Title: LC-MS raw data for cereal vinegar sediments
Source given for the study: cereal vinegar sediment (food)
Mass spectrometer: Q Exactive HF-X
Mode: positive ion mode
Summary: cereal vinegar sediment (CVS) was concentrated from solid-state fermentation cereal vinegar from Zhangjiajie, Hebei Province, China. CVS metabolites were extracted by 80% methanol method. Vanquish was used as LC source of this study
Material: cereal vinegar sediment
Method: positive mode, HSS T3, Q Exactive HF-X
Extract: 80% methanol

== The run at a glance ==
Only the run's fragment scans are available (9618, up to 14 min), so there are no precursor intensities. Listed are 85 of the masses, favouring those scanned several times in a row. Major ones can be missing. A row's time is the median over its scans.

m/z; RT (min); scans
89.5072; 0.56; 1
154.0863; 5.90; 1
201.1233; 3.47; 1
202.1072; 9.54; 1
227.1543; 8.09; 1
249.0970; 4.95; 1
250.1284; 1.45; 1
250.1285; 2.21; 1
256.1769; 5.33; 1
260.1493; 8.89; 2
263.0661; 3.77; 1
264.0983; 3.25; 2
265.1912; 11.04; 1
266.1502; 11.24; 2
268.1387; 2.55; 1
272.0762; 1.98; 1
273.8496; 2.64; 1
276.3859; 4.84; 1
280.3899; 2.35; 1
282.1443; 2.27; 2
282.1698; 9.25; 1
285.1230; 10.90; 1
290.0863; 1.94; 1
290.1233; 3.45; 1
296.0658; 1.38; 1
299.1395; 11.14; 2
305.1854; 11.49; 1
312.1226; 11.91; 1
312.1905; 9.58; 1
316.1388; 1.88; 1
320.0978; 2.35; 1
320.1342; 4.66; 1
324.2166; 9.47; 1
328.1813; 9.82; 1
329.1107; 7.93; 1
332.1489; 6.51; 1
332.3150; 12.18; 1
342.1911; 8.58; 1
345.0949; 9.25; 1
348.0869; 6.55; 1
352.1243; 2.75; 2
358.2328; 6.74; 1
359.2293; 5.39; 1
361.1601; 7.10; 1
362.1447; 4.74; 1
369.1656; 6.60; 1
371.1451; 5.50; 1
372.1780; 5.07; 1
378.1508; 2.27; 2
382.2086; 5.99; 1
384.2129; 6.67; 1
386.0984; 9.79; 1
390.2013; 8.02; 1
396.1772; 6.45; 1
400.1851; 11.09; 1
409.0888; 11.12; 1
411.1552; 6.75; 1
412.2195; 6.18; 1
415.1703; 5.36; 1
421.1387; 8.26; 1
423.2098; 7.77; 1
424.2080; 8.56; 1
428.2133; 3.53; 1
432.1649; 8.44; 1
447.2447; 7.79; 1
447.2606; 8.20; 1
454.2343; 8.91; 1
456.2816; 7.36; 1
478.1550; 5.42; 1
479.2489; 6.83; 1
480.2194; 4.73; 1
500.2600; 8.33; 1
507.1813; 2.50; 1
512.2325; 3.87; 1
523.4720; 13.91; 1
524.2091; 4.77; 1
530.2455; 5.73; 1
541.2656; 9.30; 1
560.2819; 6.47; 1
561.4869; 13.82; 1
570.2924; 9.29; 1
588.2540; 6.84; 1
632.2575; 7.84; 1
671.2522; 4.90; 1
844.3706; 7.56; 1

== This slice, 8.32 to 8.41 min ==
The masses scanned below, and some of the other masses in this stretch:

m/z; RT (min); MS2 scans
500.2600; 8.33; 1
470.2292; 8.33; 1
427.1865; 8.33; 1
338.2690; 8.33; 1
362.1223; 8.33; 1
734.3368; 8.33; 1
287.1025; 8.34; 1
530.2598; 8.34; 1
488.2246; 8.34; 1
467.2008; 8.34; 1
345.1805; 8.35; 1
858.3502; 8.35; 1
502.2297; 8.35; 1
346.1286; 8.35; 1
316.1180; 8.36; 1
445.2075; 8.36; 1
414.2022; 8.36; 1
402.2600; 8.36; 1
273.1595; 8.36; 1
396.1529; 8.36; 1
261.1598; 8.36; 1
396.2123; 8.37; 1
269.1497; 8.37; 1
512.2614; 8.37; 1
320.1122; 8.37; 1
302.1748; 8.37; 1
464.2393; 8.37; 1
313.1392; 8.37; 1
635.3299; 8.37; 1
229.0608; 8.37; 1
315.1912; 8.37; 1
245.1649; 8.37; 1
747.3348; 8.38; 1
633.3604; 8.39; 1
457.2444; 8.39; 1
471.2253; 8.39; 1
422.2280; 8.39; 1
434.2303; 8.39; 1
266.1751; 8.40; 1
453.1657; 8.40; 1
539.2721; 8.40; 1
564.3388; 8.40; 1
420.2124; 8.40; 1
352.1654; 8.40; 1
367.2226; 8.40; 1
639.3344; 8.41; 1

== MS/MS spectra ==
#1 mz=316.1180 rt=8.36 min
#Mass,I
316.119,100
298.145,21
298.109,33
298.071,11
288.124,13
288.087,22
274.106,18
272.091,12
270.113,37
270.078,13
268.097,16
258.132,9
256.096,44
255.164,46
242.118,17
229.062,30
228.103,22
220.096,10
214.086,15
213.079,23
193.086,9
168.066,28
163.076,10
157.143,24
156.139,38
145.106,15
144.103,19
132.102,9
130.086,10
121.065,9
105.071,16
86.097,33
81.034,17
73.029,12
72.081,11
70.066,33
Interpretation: Ion formula probably C17H18NO5+.

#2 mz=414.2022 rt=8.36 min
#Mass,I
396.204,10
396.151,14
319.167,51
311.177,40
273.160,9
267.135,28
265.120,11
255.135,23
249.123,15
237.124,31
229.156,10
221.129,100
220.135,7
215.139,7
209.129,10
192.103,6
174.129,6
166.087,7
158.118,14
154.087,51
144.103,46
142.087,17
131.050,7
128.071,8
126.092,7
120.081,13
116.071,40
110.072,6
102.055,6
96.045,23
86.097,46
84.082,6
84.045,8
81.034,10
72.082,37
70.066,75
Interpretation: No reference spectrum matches. Formula candidates: C22H28N3O5+, score 0.78. If right, neutral C22H27N3O5, [M+H]+. Assuming C22H28N3O5+: peaks explained: 319.167 C17H23N2O4+, 311.177 C19H23N2O2+, 267.135 C13H19N2O4+, 265.120 C13H17N2O4+, 255.135 C12H19N2O4+, 237.124 C12H17N2O3+, 229.156 C11H21N2O3+, 221.129 C12H17N2O2+, 220.135 C13H18NO2+, 209.129 C11H17N2O2+, 192.103 C11H14NO2+, 174.129 C12H16N+, 166.087 C9H12NO2+, 158.118 C8H16NO2+, 154.087 C8H12NO2+, 144.103 C7H14NO2+, 142.087 C7H12NO2+, 131.050 C9H7O+, 128.071 C6H10NO2+, 126.092 C7H12NO+, 120.081 C8H10N+, 116.071 C5H10NO2+, 110.072 C5H8N3+, 102.055 C4H8NO2+, 96.045 C5H6NO+, 86.097 C5H12N+, 84.082 C5H10N+, 84.045 C4H6NO+, 81.034 C5H5O+, 72.082 C4H10N+, 70.066 C4H8N+.

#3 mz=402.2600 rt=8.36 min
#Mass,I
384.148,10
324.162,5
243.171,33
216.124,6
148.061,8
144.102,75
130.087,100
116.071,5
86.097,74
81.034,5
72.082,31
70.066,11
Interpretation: C19H36N3O6+; most likely C19H35N3O6 as [M+H]+. No structure assigned.
Annotated peaks: 243.171 C12H23N2O3+ | 216.124 C10H18NO4+ | 148.061 C5H10NO4+ | 144.102 C7H14NO2+ | 130.087 C6H12NO2+ | 116.071 C5H10NO2+ | 86.097 C5H12N+ | 81.034 C5H5O+ | 72.082 C4H10N+ | 70.066 C4H8N+

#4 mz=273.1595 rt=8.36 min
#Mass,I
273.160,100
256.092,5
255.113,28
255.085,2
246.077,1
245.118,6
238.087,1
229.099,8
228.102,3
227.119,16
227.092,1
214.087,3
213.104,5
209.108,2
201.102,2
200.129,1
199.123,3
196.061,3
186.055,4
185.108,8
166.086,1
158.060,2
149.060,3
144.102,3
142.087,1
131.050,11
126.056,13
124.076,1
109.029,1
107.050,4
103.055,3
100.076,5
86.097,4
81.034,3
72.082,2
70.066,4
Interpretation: Reads as metal adduct ion.

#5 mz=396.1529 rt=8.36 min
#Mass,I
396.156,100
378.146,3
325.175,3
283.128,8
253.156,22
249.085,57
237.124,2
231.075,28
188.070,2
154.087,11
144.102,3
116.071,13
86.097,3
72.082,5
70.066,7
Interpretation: Ion formula probably C19H23N3NaO5+.
Annotated peaks: 396.156 precursor | 253.156 C13H21N2O3+ | 249.085 C10H14N2NaO4+ | 237.124 C12H17N2O3+ | 231.075 C10H12N2NaO3+ | 188.070 C9H11NNaO2+ | 154.087 C8H12NO2+ | 144.102 C7H14NO2+ | 116.071 C5H10NO2+ | 86.097 C5H12N+ | 72.082 C4H10N+ | 70.066 C4H8N+

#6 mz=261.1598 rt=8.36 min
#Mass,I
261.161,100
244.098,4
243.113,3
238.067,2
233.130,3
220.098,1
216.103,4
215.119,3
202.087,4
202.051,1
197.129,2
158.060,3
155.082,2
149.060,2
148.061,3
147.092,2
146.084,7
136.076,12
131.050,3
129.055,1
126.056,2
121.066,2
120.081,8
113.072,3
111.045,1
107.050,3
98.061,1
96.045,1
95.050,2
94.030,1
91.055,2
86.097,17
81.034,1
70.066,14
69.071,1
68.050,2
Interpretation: Ion formula probably C15H21N2O2+.
Annotated peaks: 261.161 precursor | 233.130 C13H17N2O2+ | 216.103 C13H14NO2+ | 215.119 C13H15N2O+ | 202.087 C12H12NO2+ | 197.129 C10H17N2O2+ | 158.060 C10H8NO+ | 155.082 C7H11N2O2+ | 149.060 C9H9O2+ | 147.092 C9H11N2+ | 146.084 C9H10N2+• | 136.076 C8H10NO+ | 131.050 C9H7O+ | 126.056 C6H8NO2+ | 121.066 C8H9O+ | 120.081 C8H10N+ | 113.072 C5H9N2O+ | 111.045 C6H7O2+ | 107.050 C7H7O+ | 98.061 C5H8NO+ | 96.045 C5H6NO+ | 95.050 C6H7O+ | 94.030 C5H4NO+ | 91.055 C7H7+ | 86.097 C5H12N+ | 81.034 C5H5O+ | 70.066 C4H8N+ | 69.071 C5H9+ | 68.050 C4H6N+

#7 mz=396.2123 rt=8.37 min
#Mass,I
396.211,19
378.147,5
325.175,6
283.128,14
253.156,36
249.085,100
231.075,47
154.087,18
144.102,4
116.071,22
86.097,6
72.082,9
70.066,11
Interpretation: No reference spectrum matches. No formula scored well. Low-mass fragments fit 154.087 C8H12NO2+, 116.071 C5H10NO2+, 86.097 C5H12N+, 72.082 C4H10N+, 70.066 C4H8N+.

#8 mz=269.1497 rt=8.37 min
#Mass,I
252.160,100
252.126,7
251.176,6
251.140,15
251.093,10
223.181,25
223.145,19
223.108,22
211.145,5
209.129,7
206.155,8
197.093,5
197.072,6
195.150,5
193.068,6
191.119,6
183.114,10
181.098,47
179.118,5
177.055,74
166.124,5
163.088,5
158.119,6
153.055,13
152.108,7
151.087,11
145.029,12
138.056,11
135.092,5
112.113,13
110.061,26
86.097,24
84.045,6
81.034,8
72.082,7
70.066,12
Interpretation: C13H21N2O4+; most likely C13H20N2O4 as [M+H]+. No structure assigned.
Annotated peaks: 251.140 C13H19N2O3+ | 223.145 C12H19N2O2+ | 223.108 C11H15N2O3+ | 211.145 C11H19N2O2+ | 209.129 C11H17N2O2+ | 197.093 C9H13N2O3+ | 195.150 C11H19N2O+ | 191.119 C11H15N2O+ | 183.114 C9H15N2O2+ | 181.098 C9H13N2O2+ | 179.118 C10H15N2O+ | 177.055 C10H9O3+ | 166.124 C10H16NO+ | 163.088 C9H11N2O+ | 158.119 C8H16NO2+ | 153.055 C8H9O3+ | 152.108 C9H14NO+ | 151.087 C8H11N2O+ | 145.029 C9H5O2+ | 138.056 C7H8NO2+ | 135.092 C8H11N2+ | 112.113 C7H14N+ | 110.061 C6H8NO+ | 86.097 C5H12N+ | 84.045 C4H6NO+ | 81.034 C5H5O+ | 72.082 C4H10N+ | 70.066 C4H8N+

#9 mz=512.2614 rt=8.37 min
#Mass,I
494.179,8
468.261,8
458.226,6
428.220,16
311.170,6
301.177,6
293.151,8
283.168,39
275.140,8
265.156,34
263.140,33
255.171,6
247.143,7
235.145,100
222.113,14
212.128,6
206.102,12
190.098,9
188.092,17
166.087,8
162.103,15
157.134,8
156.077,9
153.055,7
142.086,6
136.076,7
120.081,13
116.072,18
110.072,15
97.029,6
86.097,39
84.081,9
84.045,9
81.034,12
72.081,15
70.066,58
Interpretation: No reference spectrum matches. No formula scored well. Low-mass fragments fit 166.087 C9H12NO2+, 162.103 C9H12N3+, 157.134 C8H17N2O+, 156.077 C6H10N3O2+, 136.076 C8H10NO+, 120.081 C8H10N+, 116.072 C5H10NO2+, 110.072 C5H8N3+, 97.029 C5H5O2+, 86.097 C5H12N+, 84.081 C5H10N+, 84.045 C4H6NO+, 81.034 C5H5O+, 72.081 C4H10N+, 70.066 C4H8N+. Commonly read as 110.072 (histidine immonium), 86.097 (leucine or isoleucine immonium), 70.066 (proline immonium), though other structures fit.

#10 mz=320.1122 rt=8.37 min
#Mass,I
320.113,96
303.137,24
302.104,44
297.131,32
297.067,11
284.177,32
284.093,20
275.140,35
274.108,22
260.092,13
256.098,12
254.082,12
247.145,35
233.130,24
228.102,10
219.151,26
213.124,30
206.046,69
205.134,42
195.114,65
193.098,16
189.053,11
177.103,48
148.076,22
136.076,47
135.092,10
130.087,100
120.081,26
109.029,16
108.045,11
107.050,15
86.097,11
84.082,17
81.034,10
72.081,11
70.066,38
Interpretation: Ion formula probably C16H18NO6+. A better scan would help confirm this.
Annotated peaks: 320.113 precursor | 302.104 C16H16NO5+ | 284.093 C16H14NO4+ | 274.108 C15H16NO4+ | 260.092 C14H14NO4+ | 256.098 C15H14NO3+ | 254.082 C15H12NO3+ | 206.046 C10H8NO4+ | 148.076 C9H10NO+ | 136.076 C8H10NO+ | 130.087 C6H12NO2+ | 120.081 C8H10N+ | 109.029 C6H5O2+ | 108.045 C6H6NO+ | 107.050 C7H7O+ | 86.097 C5H12N+ | 84.082 C5H10N+ | 81.034 C5H5O+ | 72.081 C4H10N+ | 70.066 C4H8N+

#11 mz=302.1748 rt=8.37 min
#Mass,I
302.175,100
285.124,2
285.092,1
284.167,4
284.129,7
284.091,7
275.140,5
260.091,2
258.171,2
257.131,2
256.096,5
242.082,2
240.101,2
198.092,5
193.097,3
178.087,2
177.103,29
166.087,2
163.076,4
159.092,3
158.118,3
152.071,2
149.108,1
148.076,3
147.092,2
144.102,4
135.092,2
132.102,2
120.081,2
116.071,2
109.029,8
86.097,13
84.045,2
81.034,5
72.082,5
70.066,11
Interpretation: Ion formula probably C18H24NO3+. The call may need more than this one scan.
Annotated peaks: 302.175 precursor | 284.167 C18H22NO2+ | 198.092 C13H12NO+ | 178.087 C10H12NO2+ | 166.087 C9H12NO2+ | 163.076 C10H11O2+ | 158.118 C8H16NO2+ | 152.071 C8H10NO2+ | 148.076 C9H10NO+ | 144.102 C7H14NO2+ | 132.102 C6H14NO2+ | 120.081 C8H10N+ | 116.071 C5H10NO2+ | 109.029 C6H5O2+ | 86.097 C5H12N+ | 84.045 C4H6NO+ | 81.034 C5H5O+ | 72.082 C4H10N+ | 70.066 C4H8N+

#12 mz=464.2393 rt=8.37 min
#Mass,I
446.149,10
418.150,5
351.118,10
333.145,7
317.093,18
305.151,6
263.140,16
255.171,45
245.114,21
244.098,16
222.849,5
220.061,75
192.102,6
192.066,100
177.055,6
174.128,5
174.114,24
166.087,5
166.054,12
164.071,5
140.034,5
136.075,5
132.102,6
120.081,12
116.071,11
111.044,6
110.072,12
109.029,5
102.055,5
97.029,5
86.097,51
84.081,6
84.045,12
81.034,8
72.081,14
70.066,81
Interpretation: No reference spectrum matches. Formula candidates: C23H34N3O7+, score 0.41. Low-mass fragments fit 174.114 C8H16NO3+, 166.087 C9H12NO2+, 140.034 C6H6NO3+, 132.102 C6H14NO2+, 120.081 C8H10N+, 116.071 C5H10NO2+, 111.044 C6H7O2+, 110.072 C5H8N3+, 86.097 C5H12N+, 84.081 C5H10N+, 84.045 C4H6NO+, 81.034 C5H5O+, 72.081 C4H10N+, 70.066 C4H8N+. Commonly read as 86.097 (leucine or isoleucine immonium), 70.066 (proline immonium), though other structures fit.

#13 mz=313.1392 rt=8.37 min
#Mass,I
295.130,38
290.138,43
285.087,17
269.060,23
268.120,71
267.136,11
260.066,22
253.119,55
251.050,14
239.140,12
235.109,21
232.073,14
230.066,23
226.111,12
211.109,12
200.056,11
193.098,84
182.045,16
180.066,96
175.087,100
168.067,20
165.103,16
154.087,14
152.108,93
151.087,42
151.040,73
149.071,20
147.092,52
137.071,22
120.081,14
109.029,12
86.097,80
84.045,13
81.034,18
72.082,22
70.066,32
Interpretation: Ion formula probably C14H21N2O6+.
Annotated peaks: 295.130 C14H19N2O5+ | 268.120 C13H18NO5+ | 267.136 C13H19N2O4+ | 253.119 C12H17N2O4+ | 239.140 C12H19N2O3+ | 235.109 C12H15N2O3+ | 232.073 C13H12O4+• | 230.066 C9H12NO6+ | 211.109 C10H15N2O3+ | 200.056 C8H10NO5+ | 193.098 C10H13N2O2+ | 182.045 C8H8NO4+ | 180.066 C9H10NO3+ | 175.087 C10H11N2O+ | 168.067 C8H10NO3+ | 165.103 C9H13N2O+ | 154.087 C8H12NO2+ | 152.108 C9H14NO+ | 151.087 C8H11N2O+ | 151.040 C8H7O3+ | 149.071 C8H9N2O+ | 147.092 C9H11N2+ | 137.071 C7H9N2O+ | 120.081 C8H10N+ | 109.029 C6H5O2+ | 86.097 C5H12N+ | 84.045 C4H6NO+ | 81.034 C5H5O+ | 72.082 C4H10N+ | 70.066 C4H8N+

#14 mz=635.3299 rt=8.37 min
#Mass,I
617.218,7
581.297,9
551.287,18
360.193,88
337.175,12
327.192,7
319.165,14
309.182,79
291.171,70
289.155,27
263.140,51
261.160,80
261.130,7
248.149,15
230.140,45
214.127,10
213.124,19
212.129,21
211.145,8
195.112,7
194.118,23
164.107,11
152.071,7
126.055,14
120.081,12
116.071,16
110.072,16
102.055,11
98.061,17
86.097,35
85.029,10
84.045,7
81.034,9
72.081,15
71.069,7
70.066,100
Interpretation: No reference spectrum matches. No formula scored well. Low-mass fragments fit 152.071 C8H10NO2+, 126.055 C6H8NO2+, 120.081 C8H10N+, 116.071 C5H10NO2+, 110.072 C5H8N3+, 102.055 C4H8NO2+, 98.061 C5H8NO+, 86.097 C5H12N+, 85.029 C4H5O2+, 84.045 C4H6NO+, 81.034 C5H5O+, 72.081 C4H10N+, 70.066 C4H8N+. Commonly read as 110.072 (histidine immonium), 86.097 (leucine or isoleucine immonium), 70.066 (proline immonium), though other structures fit.

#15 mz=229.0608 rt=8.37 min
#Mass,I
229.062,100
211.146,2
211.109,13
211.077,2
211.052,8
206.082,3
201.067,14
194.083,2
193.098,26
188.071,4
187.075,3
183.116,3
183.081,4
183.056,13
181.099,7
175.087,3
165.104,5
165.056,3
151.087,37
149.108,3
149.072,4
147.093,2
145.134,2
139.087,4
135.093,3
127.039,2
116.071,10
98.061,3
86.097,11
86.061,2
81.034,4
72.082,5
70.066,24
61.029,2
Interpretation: C12H9N2O3+; most likely C12H8N2O3 as [M+H]+. No structure assigned.

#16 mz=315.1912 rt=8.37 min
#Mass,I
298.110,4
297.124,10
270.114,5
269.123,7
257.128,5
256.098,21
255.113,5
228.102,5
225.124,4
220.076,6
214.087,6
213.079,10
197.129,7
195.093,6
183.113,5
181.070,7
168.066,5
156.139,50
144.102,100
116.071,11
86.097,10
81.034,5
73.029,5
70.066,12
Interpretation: C15H27N2O5+; most likely C15H26N2O5 as [M+H]+. No structure assigned.
Annotated peaks: 225.124 C11H17N2O3+ | 197.129 C10H17N2O2+ | 183.113 C9H15N2O2+ | 168.066 C8H10NO3+ | 156.139 C9H18NO+ | 144.102 C7H14NO2+ | 116.071 C5H10NO2+ | 86.097 C5H12N+ | 81.034 C5H5O+ | 73.029 C3H5O2+ | 70.066 C4H8N+

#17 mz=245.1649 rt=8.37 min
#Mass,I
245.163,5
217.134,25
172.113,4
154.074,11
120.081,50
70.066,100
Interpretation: Composition C15H21N2O+; not identified further.
Annotated peaks: 217.134 C13H17N2O+ | 172.113 C12H14N+ | 120.081 C8H10N+ | 70.066 C4H8N+

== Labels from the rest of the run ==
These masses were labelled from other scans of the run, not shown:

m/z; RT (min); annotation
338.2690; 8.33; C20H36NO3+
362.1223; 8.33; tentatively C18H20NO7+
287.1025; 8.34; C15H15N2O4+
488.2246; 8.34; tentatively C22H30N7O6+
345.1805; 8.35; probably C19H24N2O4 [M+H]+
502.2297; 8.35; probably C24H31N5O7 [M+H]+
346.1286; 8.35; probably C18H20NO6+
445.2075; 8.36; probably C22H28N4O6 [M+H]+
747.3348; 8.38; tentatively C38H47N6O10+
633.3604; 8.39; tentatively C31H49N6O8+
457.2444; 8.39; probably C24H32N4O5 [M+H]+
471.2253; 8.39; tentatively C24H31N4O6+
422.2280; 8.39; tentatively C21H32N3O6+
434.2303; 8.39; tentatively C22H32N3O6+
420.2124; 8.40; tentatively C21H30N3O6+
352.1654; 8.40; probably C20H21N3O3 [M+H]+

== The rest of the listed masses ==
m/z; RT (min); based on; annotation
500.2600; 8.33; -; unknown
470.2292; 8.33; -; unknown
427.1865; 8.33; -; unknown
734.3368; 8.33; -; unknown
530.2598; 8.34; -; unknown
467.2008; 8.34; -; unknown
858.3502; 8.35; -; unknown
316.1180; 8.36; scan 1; tentatively C17H18NO5+
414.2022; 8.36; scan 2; unknown
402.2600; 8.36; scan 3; probably C19H35N3O6 [M+H]+
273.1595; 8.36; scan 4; probably a metal adduct ion
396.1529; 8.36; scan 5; tentatively C19H23N3NaO5+
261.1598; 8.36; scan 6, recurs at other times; tentatively C15H21N2O2+ (perhaps background, or a peak's tail)
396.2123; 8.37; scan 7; unknown
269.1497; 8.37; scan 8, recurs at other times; probably C13H20N2O4 [M+H]+ (perhaps background, or a peak's tail)
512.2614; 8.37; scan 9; unknown
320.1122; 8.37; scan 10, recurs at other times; tentatively C16H18NO6+ (perhaps background, or a peak's tail)
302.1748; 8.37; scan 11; tentatively C18H24NO3+
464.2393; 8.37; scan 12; unknown
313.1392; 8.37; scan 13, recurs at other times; tentatively C14H21N2O6+ (perhaps background, or a peak's tail)
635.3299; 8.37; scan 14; unknown
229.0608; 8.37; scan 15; probably C12H8N2O3 [M+H]+
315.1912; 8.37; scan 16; probably C15H26N2O5 [M+H]+
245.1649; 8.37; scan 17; C15H21N2O+
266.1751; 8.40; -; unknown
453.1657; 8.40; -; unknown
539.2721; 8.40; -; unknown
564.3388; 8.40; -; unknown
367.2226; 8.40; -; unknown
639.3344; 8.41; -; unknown